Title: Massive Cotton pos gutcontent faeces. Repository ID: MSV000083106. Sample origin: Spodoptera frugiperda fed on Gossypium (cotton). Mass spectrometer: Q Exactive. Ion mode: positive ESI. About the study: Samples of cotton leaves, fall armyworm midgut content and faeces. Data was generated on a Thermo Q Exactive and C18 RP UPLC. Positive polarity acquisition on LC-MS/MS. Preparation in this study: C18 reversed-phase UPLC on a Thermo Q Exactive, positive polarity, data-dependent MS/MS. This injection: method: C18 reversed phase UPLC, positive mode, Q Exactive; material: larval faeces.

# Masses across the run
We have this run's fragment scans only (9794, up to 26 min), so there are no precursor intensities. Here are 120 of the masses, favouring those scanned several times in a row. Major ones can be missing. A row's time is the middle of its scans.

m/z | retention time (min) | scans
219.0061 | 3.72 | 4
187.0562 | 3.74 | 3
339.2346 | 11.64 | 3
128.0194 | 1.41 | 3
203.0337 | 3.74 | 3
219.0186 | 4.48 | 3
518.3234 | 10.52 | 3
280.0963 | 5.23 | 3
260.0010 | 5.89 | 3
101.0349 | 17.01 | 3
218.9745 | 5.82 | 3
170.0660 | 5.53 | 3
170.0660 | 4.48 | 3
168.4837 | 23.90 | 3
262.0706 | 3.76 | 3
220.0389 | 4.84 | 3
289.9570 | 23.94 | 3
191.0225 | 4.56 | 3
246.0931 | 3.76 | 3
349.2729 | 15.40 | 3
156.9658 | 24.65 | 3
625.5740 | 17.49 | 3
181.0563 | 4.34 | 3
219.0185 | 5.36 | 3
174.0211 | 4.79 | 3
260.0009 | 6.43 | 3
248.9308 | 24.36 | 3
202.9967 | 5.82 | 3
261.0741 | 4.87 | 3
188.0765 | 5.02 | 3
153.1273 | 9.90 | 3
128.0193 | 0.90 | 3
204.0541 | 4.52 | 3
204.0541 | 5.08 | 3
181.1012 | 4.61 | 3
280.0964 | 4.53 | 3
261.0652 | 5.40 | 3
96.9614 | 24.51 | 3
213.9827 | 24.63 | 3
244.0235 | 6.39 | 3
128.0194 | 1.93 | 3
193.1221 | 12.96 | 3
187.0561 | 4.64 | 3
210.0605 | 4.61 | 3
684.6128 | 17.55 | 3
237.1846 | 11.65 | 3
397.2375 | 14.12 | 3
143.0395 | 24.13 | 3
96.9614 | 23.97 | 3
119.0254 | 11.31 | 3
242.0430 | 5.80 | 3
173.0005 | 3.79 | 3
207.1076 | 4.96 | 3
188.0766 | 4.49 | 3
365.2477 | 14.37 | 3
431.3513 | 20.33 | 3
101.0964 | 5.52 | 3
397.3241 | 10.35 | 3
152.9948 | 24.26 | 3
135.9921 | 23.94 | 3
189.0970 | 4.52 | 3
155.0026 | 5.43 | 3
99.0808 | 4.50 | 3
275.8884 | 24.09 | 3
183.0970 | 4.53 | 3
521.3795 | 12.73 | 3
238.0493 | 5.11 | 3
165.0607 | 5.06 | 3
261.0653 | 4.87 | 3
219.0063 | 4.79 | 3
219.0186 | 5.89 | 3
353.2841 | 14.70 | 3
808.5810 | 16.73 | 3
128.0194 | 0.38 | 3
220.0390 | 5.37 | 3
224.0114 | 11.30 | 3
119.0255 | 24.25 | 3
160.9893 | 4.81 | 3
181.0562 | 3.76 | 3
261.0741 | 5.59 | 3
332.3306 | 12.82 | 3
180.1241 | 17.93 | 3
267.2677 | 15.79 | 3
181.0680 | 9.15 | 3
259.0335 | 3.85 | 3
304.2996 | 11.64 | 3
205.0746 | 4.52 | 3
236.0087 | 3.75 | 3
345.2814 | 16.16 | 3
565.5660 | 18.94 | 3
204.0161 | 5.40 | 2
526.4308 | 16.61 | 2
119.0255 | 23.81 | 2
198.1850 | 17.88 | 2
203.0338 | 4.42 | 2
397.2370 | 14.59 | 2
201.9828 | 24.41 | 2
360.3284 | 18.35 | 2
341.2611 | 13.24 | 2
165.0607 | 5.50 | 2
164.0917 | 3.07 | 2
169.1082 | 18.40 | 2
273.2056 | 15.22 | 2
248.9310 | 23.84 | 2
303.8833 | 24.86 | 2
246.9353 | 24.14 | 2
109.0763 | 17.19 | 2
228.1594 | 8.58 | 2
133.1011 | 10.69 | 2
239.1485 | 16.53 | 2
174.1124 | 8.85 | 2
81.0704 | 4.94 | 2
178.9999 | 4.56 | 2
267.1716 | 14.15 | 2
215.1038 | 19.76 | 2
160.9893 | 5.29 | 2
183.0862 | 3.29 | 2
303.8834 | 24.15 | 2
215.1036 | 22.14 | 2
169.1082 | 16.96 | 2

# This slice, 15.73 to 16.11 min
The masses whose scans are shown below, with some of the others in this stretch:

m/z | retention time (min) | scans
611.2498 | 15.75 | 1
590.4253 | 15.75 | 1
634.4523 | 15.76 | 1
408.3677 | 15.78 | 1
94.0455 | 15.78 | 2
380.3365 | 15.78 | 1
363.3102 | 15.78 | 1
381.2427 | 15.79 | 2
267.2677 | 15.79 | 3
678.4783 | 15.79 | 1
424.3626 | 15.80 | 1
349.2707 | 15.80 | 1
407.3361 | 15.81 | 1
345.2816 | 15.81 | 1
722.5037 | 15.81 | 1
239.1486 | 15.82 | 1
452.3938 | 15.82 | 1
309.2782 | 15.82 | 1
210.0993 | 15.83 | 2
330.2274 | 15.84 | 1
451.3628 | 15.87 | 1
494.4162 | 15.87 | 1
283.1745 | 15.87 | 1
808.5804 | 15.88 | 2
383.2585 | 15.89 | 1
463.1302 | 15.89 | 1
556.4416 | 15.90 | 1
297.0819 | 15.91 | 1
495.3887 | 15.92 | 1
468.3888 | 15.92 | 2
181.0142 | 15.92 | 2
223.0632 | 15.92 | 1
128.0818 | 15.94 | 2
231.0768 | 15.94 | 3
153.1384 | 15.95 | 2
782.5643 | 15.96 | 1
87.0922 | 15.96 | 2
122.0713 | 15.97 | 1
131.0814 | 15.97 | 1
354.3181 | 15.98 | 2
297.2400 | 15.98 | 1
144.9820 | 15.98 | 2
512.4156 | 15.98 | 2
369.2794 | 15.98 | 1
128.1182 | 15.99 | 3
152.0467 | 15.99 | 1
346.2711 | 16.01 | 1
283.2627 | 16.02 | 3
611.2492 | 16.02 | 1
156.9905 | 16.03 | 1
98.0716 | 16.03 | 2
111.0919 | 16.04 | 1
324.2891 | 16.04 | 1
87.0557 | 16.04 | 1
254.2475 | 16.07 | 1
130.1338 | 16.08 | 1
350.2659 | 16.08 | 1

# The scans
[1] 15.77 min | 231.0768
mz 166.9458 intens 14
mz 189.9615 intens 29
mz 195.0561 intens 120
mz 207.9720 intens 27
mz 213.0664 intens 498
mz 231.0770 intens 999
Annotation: Mass differences fit H2O to 213.0664, 2 H2O to 195.0561. Candidate ion formulas, none certain: C12H11N2O3+, score 0.89. If right, neutral C12H10N2O3, [M+H]+. If C12H11N2O3+: peaks explained: 213.0664 C12H9N2O2+, 195.0561 C12H7N2O+. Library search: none.

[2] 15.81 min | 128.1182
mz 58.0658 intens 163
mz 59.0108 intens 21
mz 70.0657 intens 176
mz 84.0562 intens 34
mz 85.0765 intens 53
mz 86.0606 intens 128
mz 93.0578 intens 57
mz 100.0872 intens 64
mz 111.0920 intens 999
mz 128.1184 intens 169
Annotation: Composition C6H14N3+; not identified further.
Peaks: 58.0658: C3H8N+; 70.0657: C4H8N+; 85.0765: C4H9N2+; 100.0872: C4H10N3+; 111.0920: C6H11N2+; 128.1184: precursor
Candidates for C6H13N3 [M+H]+, with the chance of each: 3-(3-aminopropylamino)propanenitrile, N#CCCNCCCN 0.10; (2-methyl-1,4,5,6-tetrahydropyrimidin-6-yl)methanamine, CC1=NCCC(CN)N1 0.06; none of these 0.84

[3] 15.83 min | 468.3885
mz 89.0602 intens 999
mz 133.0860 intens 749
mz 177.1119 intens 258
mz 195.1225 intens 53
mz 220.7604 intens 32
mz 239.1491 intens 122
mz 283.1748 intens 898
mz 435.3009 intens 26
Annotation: Ion C24H54NO7+, likely [M+NH4]+ of C24H50O7; structure open.
Peaks: 195.1225: C8H19O5+; 239.1491: C10H23O6+; 283.1748: C12H27O7+
Candidates for C24H50O7 [M+NH4]+, with the chance of each: Hexaethylene glycol monododecyl ether, CCCCCCCCCCCCOCCOCCOCCOCCOCCOCCO 0.38; CCCCCCCCCCC(C)OCCOCCOCCOCCOCCOCCO (in silico) 0.05; none of these 0.57

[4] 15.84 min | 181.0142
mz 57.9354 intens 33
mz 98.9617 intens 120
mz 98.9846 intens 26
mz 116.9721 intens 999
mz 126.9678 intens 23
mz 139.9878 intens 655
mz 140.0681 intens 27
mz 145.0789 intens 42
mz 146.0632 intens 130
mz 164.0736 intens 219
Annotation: Reads as inorganic or metal-containing ion.

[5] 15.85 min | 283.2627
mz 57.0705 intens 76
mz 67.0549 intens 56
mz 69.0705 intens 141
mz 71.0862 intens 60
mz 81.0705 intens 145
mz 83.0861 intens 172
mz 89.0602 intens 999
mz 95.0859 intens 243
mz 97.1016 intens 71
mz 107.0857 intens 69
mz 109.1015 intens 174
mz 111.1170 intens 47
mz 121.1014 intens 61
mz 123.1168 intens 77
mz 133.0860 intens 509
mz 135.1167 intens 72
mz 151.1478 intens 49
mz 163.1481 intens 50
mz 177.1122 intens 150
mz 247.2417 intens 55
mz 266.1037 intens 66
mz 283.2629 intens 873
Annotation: Composition C18H35O2+; not identified further.
Peaks: 57.0705: C4H9+; 67.0549: C5H7+; 69.0705: C5H9+; 71.0862: C5H11+; 81.0705: C6H9+; 83.0861: C6H11+; 95.0859: C7H11+; 97.1016: C7H13+; 107.0857: C8H11+; 109.1015: C8H13+; 111.1170: C8H15+; 121.1014: C9H13+; 123.1168: C9H15+; 135.1167: C10H15+; 151.1478: C11H19+; 283.2629: precursor

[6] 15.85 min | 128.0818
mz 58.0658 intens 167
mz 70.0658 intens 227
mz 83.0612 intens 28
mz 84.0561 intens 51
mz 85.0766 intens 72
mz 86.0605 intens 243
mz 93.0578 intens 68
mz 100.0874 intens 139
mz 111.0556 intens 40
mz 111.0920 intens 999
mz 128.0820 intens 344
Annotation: Ion formula probably C5H10N3O+.

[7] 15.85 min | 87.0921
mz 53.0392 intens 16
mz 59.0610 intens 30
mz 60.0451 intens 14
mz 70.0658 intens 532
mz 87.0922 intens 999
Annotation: [M+H]+ of C4H10N2; best candidate, uncertain: Piperazine, C1CNCCN1.
Peaks: 59.0610: C2H7N2+; 70.0658: C4H8N+; 87.0922: precursor
Candidates for C4H10N2 [M+H]+, with the chance of each: Piperazine, C1CNCCN1 0.69; pyrrolidin-3-amine, NC1CCNC1 0.04; none of these 0.27

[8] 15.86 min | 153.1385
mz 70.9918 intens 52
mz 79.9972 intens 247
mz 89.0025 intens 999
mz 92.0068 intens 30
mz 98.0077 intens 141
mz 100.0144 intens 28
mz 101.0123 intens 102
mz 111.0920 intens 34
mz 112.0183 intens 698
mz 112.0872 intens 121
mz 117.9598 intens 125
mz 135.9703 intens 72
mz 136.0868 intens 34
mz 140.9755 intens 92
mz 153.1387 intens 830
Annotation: Composition C9H17N2+; not identified further. Another ion of the same compound would help confirm this. Much of the strong signal is not assigned to this ion.

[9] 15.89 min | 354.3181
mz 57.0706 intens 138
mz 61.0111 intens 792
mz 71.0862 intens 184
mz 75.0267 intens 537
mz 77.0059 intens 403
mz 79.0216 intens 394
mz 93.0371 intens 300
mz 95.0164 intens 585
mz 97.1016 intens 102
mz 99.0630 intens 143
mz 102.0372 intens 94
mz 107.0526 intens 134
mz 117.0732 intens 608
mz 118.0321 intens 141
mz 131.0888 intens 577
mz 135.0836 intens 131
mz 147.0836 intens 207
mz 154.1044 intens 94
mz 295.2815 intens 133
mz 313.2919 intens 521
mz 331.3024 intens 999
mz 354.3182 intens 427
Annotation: Small ions: 97.1016 C7H13+, 71.0862 C5H11+, 57.0706 C4H9+. No formula scored well. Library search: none.

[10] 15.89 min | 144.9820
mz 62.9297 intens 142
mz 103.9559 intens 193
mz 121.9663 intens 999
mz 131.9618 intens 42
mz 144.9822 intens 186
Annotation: Reads as inorganic or metal-containing ion.

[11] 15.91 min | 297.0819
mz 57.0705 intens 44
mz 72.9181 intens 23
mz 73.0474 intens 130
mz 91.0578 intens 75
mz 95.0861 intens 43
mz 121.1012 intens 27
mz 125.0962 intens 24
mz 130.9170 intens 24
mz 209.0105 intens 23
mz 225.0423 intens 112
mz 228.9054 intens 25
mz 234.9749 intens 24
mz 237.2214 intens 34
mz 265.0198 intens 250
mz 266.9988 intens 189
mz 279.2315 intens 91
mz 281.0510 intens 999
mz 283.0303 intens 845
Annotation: Likely iron adduct ion: FeC10H25O4S+.

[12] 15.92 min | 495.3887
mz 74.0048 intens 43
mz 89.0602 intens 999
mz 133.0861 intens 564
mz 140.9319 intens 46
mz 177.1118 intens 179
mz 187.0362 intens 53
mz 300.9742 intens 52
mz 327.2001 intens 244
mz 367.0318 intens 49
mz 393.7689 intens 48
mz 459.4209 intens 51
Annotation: Ion C26H55O8+, likely [M+H]+ of C26H54O8; structure open. Likely class: Organooxygen compounds.
Peaks: 89.0602: C4H9O2+; 133.0861: C6H13O3+; 177.1118: C8H17O4+
Candidates for C26H54O8 [M+H]+, with the chance of each: Dodecylheptaglycol, CCCCCCCCCCCCOCCOCCOCCOCCOCCOCCOCCO 0.45; CCCCCCCC(CCCC)OCCOCCOCCOCCOCCOCCOCCO 0.04; CCCCCCCCCCC(C)OCCOCCOCCOCCOCCOCCOCCO (in silico) 0.03; none of these 0.48

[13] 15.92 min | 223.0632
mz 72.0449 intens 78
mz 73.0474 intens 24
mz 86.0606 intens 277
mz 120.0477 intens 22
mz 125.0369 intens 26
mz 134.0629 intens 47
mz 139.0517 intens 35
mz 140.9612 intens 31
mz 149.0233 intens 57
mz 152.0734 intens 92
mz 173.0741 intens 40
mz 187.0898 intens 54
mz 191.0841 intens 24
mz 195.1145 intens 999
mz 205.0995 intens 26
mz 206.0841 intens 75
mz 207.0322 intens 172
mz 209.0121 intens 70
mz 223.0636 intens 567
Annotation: No formula scored well. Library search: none.

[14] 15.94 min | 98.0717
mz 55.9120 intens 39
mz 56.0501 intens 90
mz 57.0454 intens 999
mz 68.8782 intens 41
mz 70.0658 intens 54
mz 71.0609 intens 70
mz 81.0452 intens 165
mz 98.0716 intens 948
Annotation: Mass differences fit NH3 to 81.0452. Candidate ion formulas, none certain: C4H8N3+, score 0.86. If right, neutral C4H7N3, [M+H]+. If C4H8N3+: assigned product ions: 81.0452 C4H5N2+, 71.0609 C3H7N2+, 57.0454 C2H5N2+, 56.0501 C3H6N+. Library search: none.

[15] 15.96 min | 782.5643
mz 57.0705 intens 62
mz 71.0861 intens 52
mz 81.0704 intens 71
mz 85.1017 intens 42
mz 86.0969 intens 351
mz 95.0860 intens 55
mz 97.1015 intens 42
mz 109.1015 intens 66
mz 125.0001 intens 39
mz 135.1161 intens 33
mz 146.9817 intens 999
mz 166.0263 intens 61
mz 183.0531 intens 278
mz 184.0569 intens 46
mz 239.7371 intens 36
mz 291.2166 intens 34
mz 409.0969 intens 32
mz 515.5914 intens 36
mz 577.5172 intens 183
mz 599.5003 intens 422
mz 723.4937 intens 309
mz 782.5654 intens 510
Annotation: Probably PC 34:1, C42H82NO8P, as [M+Na]+.
Peaks: 57.0705: C4H9+; 71.0861: C5H11+; 81.0704: C6H9+; 85.1017: C6H13+; 86.0969: C5H12N+; 95.0860: C7H11+; 97.1015: C7H13+; 109.1015: C8H13+; 146.9817: C2H5NaO4P+; 183.0531: C8H9NO4+•; 577.5172: C35H70NaO4+; 599.5003: C37H68NaO4+; 723.4937: C39H73NaO8P+; 782.5654: precursor

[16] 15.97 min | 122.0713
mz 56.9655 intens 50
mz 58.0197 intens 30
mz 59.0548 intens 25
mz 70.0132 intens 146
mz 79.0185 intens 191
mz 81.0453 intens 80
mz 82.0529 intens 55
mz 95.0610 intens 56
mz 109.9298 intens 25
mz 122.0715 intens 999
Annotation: Composition C6H8N3+; not identified further. This scan alone may not settle the call.

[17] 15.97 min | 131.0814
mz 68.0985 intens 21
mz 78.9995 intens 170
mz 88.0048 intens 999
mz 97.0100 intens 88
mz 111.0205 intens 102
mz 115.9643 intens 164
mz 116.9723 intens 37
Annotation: Ion formula probably C5H11N2O2+. Another ion of the same compound would help confirm this. Much of the strong signal is not assigned to this ion.

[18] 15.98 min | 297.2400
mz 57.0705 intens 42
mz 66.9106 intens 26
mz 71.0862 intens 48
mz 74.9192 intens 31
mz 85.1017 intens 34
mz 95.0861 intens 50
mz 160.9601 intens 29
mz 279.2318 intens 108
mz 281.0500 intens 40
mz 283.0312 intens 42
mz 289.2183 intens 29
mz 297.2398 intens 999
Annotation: Composition C16H34NaO3+; not identified further. Another ion of the same compound would help confirm this.

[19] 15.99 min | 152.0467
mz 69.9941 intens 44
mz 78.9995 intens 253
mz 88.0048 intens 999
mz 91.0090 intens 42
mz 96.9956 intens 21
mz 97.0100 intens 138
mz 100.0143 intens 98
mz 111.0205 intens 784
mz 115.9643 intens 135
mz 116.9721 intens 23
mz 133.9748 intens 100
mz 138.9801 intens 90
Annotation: Ion formula probably C4H11NO3P+. Another ion of the same compound would help confirm this. Much of the strong signal is not assigned to this ion.

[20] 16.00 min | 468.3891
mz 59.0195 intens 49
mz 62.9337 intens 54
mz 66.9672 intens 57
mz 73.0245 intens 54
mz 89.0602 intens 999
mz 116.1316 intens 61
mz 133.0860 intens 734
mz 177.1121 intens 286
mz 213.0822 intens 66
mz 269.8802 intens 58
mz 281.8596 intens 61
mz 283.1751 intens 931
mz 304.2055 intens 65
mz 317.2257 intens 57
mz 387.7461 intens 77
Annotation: Ion C24H54NO7+, likely [M+NH4]+ of C24H50O7; structure open.
Peaks: 283.1751: C12H27O7+
Candidates for C24H50O7 [M+NH4]+, with the chance of each: Hexaethylene glycol monododecyl ether, CCCCCCCCCCCCOCCOCCOCCOCCOCCOCCO 0.15; CCCCCCCCCCC(C)OCCOCCOCCOCCOCCOCCO (in silico) 0.05; CCCCCCCC(CCCC)OCCOCCOCCOCCOCCOCCO 0.04; none of these 0.76

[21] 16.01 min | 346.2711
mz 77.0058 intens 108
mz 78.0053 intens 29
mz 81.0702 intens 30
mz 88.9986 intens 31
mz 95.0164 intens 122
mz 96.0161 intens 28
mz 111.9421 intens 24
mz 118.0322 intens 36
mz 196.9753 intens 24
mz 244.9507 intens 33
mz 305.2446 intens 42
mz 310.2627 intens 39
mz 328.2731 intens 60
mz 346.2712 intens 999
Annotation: Composition C20H37NNaO2+; not identified further. Another ion of the same compound would help confirm this.

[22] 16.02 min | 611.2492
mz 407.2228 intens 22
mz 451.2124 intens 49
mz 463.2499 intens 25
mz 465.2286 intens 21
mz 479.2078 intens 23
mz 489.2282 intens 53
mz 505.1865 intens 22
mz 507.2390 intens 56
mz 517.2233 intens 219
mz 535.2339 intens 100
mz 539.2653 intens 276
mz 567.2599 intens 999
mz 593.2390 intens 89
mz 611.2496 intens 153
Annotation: Ion C34H35N4O7+, likely [M+H]+ of C34H34N4O7; structure open.
Peaks: 535.2339: C32H31N4O4+; 539.2653: C32H35N4O4+; 567.2599: C33H35N4O5+; 593.2390: C34H33N4O6+; 611.2496: precursor

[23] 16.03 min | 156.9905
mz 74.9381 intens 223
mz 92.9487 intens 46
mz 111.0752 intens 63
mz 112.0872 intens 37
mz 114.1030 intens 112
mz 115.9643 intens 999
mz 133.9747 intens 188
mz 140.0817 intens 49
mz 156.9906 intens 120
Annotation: Reads as inorganic or metal-containing ion.

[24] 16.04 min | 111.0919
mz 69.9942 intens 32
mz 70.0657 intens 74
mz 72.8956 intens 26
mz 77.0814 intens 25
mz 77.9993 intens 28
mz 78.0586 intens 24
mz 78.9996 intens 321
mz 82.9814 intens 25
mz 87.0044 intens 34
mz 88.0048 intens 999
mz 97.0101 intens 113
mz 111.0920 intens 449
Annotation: Composition C6H11N2+; not identified further. This scan alone may not settle the call. Much of the strong signal is not assigned to this ion.

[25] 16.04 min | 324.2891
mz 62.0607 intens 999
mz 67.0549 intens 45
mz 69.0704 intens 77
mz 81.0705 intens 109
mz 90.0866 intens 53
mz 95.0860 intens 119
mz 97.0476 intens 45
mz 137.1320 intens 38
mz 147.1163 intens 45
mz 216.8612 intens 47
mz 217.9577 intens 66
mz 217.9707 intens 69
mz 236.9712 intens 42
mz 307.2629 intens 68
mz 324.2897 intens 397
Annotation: [M+H]+ of NAE 18:2, C20H37NO2 (rule-based lipid annotation).
Peaks: 62.0607: C2H8NO+; 67.0549: C5H7+; 69.0704: C5H9+; 81.0705: C6H9+; 95.0860: C7H11+; 307.2629: C20H35O2+; 324.2897: precursor

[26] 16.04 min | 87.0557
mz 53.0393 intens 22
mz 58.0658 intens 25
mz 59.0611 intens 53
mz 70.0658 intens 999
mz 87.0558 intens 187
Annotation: Small ions: 59.0611 C2H7N2+. No formula scored well. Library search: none.

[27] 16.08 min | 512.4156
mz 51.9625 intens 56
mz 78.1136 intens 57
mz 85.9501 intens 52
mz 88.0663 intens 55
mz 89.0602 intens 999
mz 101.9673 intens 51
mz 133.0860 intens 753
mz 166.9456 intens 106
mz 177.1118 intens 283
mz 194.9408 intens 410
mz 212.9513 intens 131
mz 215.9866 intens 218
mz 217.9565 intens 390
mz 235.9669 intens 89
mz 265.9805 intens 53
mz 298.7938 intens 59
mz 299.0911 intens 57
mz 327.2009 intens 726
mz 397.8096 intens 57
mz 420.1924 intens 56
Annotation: Elutes with scan 12, and together they fit one molecule, C26H54O8, as [M+H]+ there and [M+NH4]+ here. The ion is then C26H58NO8+.
Peaks: 89.0602: C4H9O2+; 133.0860: C6H13O3+; 177.1118: C8H17O4+
Candidates for C26H54O8 [M+NH4]+, with the chance of each: Dodecylheptaglycol, CCCCCCCCCCCCOCCOCCOCCOCCOCCOCCOCCO 0.33; none of these 0.67

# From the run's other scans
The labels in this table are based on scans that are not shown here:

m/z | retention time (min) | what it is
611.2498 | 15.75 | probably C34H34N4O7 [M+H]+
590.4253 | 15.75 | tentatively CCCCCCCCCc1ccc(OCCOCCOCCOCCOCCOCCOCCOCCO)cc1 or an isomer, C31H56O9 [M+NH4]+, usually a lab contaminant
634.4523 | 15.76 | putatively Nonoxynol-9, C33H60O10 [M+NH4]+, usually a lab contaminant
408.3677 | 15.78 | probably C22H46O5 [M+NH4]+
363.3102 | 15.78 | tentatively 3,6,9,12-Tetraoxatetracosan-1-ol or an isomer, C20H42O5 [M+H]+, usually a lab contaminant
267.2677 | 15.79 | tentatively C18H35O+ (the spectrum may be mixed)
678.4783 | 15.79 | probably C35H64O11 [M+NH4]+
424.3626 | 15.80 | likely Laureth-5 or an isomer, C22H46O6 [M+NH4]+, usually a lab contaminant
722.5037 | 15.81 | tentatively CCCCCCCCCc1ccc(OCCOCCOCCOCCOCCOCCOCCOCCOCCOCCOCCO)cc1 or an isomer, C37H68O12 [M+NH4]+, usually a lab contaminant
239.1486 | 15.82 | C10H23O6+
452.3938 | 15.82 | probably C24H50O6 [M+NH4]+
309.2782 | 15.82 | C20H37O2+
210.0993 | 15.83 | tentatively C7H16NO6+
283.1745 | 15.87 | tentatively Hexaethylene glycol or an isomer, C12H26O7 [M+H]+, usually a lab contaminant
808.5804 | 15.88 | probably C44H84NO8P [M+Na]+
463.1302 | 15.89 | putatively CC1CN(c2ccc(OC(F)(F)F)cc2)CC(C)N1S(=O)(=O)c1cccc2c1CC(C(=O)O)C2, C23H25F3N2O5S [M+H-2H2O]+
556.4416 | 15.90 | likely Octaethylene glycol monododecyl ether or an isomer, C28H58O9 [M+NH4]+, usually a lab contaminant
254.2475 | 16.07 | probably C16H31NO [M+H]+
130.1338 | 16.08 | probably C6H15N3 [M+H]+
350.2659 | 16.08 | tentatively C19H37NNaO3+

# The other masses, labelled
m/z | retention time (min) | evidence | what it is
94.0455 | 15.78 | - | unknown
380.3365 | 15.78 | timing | probably [M+NH4]+ of the molecule that gives 363.3102 (tentatively 3,6,9,12-Tetraoxatetracosan-1-ol or an isomer), usually a lab contaminant
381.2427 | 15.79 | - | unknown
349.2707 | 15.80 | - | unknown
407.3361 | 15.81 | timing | probably [M+H]+ of the molecule that gives 424.3626 (likely Laureth-5 or an isomer), usually a lab contaminant
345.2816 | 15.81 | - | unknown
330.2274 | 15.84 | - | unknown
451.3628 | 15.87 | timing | probably [M+H]+ of the molecule that gives 468.3888 (C24H50O7), in a PEG-type series, so probably a contaminant
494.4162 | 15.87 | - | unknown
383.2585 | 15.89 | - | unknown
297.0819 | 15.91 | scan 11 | probably an iron adduct ion
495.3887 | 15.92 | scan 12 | probably C26H54O8 [M+H]+, in a PEG-type series, so probably a contaminant
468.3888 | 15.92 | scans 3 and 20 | probably C24H50O7 [M+NH4]+, in a PEG-type series, so probably a contaminant
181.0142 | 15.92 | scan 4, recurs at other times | probably an inorganic or metal-containing ion (perhaps background, or a peak's tail)
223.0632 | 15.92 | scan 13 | unknown
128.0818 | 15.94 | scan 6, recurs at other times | tentatively C5H10N3O+ (perhaps background, or a peak's tail)
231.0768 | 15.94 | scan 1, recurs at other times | unknown (perhaps background, or a peak's tail)
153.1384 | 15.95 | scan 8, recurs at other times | probably C9H17N2+ (the spectrum may be mixed) (perhaps background, or a peak's tail)
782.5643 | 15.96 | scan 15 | likely PC 34:1, C42H82NO8P [M+Na]+
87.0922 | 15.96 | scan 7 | tentatively Piperazine, C4H10N2 [M+H]+
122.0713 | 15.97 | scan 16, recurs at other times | probably C6H8N3+ (perhaps background, or a peak's tail)
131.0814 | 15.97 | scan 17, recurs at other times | tentatively C5H11N2O2+ (the spectrum may be mixed) (perhaps background, or a peak's tail)
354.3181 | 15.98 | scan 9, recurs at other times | unknown (perhaps background, or a peak's tail)
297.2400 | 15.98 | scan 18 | probably C16H34NaO3+
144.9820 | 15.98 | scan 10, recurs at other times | probably an inorganic or metal-containing ion (perhaps background, or a peak's tail)
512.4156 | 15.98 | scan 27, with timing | probably [M+NH4]+ of the molecule that gives 495.3887 (C26H54O8), in a PEG-type series, so probably a contaminant
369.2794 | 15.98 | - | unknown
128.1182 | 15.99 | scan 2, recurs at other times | C6H14N3+ (perhaps background, or a peak's tail)
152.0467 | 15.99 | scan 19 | tentatively C4H11NO3P+ (the spectrum may be mixed)
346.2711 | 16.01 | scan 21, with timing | probably [M+Na]+ of the molecule that gives 324.2891 (NAE 18:2)
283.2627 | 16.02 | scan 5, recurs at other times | C18H35O2+ (perhaps background, or a peak's tail)
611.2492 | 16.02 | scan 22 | probably C34H34N4O7 [M+H]+
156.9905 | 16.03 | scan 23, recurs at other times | probably an inorganic or metal-containing ion (perhaps background, or a peak's tail)
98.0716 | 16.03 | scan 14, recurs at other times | unknown (perhaps background, or a peak's tail)
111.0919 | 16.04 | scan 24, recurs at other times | probably C6H11N2+ (the spectrum may be mixed) (perhaps background, or a peak's tail)
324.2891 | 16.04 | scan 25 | NAE 18:2, C20H37NO2 [M+H]+
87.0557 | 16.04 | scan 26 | unknown

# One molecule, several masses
- At 15.78 min, 2 masses probably come from one molecule, tentatively 3,6,9,12-Tetraoxatetracosan-1-ol or an isomer (C20H42O5), usually a lab contaminant: 363.3102 [M+H]+ and 380.3365 [M+NH4]+.
- At 15.80 min, 2 masses probably come from one molecule, likely Laureth-5 or an isomer (C22H46O6), usually a lab contaminant: 424.3626 [M+NH4]+ and 407.3361 [M+H]+.
- At 15.92 min, 2 masses probably come from one molecule, C26H54O8, in a PEG-type series, so probably a contaminant: 495.3887 [M+H]+ and 512.4156 [M+NH4]+.
- At 15.92 min, 2 masses probably come from one molecule, C24H50O7, in a PEG-type series, so probably a contaminant: 468.3888 [M+NH4]+ and 451.3628 [M+H]+.
- At 16.04 min, 2 masses probably come from one molecule, NAE 18:2 (C20H37NO2): 324.2891 [M+H]+ and 346.2711 [M+Na]+.